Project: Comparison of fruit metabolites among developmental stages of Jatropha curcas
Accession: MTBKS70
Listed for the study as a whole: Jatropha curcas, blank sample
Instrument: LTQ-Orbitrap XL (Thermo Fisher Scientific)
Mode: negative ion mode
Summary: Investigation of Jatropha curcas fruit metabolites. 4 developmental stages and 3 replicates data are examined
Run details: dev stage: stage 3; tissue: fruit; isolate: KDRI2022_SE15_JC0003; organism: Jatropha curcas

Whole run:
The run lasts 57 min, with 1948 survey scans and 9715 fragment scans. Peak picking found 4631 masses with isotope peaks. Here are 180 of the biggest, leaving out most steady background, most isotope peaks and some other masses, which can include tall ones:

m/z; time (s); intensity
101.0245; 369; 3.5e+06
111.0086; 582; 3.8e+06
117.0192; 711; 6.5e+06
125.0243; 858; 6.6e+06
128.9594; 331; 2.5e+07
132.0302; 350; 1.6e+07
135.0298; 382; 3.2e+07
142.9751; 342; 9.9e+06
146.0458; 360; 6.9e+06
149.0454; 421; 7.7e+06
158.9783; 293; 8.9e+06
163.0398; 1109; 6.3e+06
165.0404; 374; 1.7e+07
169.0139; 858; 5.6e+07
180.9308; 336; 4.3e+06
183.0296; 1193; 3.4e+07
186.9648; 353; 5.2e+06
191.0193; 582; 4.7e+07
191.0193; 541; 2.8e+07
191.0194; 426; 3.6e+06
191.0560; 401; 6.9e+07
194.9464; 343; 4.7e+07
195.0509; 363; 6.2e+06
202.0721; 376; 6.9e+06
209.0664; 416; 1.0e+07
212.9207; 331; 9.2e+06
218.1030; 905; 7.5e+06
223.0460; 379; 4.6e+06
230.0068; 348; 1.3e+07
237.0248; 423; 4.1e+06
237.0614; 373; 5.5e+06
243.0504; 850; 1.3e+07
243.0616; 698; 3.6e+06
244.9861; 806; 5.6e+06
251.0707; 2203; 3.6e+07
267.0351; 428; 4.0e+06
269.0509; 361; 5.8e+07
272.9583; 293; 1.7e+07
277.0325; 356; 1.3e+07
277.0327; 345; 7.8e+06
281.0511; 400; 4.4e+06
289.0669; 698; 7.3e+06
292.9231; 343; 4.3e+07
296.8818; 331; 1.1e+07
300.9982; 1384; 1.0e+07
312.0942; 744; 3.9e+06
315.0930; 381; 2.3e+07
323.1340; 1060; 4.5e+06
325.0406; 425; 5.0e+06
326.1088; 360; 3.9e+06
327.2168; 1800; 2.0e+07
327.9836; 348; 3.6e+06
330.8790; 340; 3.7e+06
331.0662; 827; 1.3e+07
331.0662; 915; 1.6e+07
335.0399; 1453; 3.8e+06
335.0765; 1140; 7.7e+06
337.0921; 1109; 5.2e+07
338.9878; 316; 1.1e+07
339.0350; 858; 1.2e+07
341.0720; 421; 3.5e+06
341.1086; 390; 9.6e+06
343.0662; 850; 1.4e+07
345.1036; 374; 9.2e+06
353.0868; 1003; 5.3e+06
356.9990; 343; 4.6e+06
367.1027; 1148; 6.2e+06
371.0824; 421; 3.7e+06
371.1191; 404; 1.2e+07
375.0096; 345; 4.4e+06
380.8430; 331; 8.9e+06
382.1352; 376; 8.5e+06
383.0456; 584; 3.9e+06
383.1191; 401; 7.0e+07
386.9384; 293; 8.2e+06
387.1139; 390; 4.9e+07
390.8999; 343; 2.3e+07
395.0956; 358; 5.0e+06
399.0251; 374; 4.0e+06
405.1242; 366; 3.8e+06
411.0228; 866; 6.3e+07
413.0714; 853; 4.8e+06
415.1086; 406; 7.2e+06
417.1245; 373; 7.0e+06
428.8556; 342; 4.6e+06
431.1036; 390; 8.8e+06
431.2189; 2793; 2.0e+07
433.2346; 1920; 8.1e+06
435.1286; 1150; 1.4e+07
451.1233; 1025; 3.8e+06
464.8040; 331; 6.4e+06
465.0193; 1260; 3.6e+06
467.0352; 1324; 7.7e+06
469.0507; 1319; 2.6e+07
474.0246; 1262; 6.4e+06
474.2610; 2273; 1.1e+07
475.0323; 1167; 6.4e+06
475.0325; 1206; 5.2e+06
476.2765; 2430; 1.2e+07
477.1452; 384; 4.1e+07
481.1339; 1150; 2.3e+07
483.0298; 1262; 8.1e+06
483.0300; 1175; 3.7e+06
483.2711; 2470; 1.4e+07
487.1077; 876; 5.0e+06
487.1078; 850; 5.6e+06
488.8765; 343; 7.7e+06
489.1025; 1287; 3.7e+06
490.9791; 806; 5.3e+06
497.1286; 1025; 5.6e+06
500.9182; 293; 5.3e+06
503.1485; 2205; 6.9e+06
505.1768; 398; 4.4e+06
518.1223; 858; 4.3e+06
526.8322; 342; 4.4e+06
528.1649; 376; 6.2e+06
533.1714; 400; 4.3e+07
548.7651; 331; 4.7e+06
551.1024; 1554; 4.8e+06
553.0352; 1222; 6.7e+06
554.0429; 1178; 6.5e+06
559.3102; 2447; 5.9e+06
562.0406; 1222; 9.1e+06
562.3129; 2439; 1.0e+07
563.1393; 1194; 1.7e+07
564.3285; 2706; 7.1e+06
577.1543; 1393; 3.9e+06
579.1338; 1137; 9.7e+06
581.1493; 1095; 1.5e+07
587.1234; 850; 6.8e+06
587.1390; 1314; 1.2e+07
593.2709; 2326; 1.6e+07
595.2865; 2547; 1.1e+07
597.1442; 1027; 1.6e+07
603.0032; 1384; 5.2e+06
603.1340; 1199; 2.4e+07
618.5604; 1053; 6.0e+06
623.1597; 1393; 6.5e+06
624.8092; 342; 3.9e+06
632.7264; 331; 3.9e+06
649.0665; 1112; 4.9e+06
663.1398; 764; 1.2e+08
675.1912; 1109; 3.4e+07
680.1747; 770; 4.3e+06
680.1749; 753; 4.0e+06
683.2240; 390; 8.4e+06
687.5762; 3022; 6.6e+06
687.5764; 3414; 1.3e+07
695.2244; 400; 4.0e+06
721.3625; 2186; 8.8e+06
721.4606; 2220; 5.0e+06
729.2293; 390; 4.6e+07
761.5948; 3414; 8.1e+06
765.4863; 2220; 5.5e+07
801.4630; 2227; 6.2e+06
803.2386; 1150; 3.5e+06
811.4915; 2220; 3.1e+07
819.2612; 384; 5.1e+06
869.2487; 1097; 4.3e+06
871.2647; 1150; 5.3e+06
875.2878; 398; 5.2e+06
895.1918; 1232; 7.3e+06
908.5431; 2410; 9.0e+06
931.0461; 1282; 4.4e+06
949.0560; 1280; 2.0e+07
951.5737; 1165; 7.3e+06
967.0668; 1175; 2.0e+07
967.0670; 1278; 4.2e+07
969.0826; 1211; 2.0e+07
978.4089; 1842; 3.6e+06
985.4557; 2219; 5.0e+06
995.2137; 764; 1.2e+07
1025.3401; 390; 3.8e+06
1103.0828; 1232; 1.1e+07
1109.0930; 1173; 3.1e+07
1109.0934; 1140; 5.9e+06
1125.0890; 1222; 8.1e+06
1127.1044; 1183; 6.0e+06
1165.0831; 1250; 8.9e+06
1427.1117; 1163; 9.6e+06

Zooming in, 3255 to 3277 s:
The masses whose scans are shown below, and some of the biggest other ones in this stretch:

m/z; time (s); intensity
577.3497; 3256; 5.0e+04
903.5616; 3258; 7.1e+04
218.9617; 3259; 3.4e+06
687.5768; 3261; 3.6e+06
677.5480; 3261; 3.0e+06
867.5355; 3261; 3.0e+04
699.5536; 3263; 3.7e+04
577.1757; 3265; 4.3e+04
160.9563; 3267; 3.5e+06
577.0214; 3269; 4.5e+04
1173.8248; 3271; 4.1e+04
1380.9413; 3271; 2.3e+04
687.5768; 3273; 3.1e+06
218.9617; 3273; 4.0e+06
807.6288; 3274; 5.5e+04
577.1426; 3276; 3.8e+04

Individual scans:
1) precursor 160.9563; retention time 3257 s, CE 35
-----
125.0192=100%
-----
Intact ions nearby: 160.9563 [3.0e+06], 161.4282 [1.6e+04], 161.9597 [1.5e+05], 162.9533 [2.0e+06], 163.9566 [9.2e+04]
Tentative composition C6H3Cl2O-. May be an in-source fragment. Much of the strong signal is not assigned to this ion.

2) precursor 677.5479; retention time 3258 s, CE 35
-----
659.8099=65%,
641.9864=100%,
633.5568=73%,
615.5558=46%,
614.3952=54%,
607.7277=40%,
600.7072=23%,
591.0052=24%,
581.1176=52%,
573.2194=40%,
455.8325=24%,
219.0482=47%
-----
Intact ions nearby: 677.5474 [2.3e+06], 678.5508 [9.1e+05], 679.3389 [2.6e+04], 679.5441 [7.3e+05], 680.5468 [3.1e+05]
Reads as inorganic or metal-containing ion.

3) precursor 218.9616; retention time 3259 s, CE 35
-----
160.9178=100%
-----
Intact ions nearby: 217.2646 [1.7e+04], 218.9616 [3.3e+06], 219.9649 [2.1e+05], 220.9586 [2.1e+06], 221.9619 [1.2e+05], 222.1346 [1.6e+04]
Ion formula C8H5Cl2O3-; adduct and structure open. A better scan would help confirm this. Much of the strong signal is not assigned to this ion.

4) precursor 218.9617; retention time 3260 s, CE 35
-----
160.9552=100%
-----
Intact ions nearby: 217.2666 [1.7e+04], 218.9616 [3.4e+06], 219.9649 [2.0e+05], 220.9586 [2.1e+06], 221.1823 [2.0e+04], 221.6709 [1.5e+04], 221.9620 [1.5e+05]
Tentatively 2,4-Dichlorophenoxyacetic acid, O=C(O)COc1ccc(Cl)cc1Cl or a related isomer (C8H6Cl2O3, [M-H]-). Likely class: Benzene and substituted derivatives.
Possible structures for C8H6Cl2O3 [M-H]- (probability):
2,4-Dichlorophenoxyacetic acid, O=C(O)COc1ccc(Cl)cc1Cl 33%
3,4-dichlorophenoxyacetic acid, O=C(O)COc1ccc(Cl)c(Cl)c1 4%
not listed 63%
Fragment ions:
m/z 160.9552 C6H3Cl2O-

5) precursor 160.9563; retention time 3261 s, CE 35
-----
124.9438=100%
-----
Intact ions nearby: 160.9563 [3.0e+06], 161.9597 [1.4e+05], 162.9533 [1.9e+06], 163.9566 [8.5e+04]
Ion formula C6H3Cl2O-; adduct and structure open. May be an in-source fragment. Much of the strong signal is not assigned to this ion.

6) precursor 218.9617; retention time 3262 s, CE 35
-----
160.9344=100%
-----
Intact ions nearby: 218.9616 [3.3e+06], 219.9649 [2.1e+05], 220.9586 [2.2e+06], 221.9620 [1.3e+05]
Tentative composition C8H5Cl2O3-. Much of the strong signal is not assigned to this ion.

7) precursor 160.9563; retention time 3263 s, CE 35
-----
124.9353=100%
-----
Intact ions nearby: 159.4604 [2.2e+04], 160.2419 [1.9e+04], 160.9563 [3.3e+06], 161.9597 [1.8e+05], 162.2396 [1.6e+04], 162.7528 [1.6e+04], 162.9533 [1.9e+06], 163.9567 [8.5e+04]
Tentative composition C6H3Cl2O-. May be an in-source fragment.

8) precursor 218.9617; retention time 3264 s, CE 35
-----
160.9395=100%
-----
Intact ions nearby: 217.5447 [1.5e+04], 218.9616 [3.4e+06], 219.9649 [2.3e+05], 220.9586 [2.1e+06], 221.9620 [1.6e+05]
Tentative composition C8H5Cl2O3-. A better scan would help confirm this. Much of the strong signal is not assigned to this ion.

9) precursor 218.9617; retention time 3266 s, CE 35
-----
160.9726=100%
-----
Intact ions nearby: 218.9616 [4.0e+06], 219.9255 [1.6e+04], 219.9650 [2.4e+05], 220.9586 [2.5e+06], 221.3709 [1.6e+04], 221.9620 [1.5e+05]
Tentative composition C8H5Cl2O3-. Much of the strong signal is not assigned to this ion.

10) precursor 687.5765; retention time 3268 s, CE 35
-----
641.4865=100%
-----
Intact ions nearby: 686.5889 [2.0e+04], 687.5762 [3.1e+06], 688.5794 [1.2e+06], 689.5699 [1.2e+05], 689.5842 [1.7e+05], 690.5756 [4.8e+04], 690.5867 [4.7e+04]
Reads as inorganic or metal-containing ion. A better scan would help confirm this.

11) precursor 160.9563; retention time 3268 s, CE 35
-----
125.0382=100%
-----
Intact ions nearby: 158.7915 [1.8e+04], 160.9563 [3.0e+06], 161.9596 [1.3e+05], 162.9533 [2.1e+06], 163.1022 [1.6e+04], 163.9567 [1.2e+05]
Ion formula C6H3Cl2O-; adduct and structure open. May be an in-source fragment. Much of the strong signal is not assigned to this ion.

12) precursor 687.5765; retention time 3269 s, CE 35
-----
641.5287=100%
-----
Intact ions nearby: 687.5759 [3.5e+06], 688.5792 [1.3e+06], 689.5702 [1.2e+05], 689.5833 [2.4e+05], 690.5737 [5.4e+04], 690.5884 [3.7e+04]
Reads as inorganic or metal-containing ion. A better scan would help confirm this.

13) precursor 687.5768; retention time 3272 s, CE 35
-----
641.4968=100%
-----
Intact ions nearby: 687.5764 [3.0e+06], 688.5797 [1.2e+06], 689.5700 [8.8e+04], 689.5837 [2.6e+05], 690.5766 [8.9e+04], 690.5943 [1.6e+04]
Reads as inorganic or metal-containing ion. A better scan would help confirm this.

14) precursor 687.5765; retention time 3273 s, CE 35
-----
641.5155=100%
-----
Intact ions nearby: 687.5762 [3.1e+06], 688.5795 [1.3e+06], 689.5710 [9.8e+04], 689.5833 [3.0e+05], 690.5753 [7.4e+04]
Reads as inorganic or metal-containing ion. A better scan would help confirm this.

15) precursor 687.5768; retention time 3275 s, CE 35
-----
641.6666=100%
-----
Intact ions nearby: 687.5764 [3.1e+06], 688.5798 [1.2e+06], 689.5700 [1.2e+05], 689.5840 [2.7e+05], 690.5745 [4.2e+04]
Reads as inorganic or metal-containing ion. A better scan would help confirm this.

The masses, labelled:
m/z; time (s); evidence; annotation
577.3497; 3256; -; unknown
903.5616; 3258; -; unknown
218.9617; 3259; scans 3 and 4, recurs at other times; tentatively 2,4-Dichlorophenoxyacetic acid or an isomer, C8H6Cl2O3 [M-H]- (perhaps background, or a peak's tail)
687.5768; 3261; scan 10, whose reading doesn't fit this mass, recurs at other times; unknown (perhaps background, or a peak's tail)
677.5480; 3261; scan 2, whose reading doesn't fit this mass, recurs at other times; unknown (perhaps background, or a peak's tail)
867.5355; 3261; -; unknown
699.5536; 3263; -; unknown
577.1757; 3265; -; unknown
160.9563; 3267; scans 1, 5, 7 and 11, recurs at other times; tentatively C6H3Cl2O- (the spectrum may be mixed) (perhaps background, or a peak's tail)
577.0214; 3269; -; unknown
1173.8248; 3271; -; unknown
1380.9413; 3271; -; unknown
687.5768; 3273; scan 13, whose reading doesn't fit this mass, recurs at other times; unknown (perhaps background, or a peak's tail)
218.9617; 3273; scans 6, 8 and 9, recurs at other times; tentatively C8H5Cl2O3- (the spectrum may be mixed) (perhaps background, or a peak's tail)
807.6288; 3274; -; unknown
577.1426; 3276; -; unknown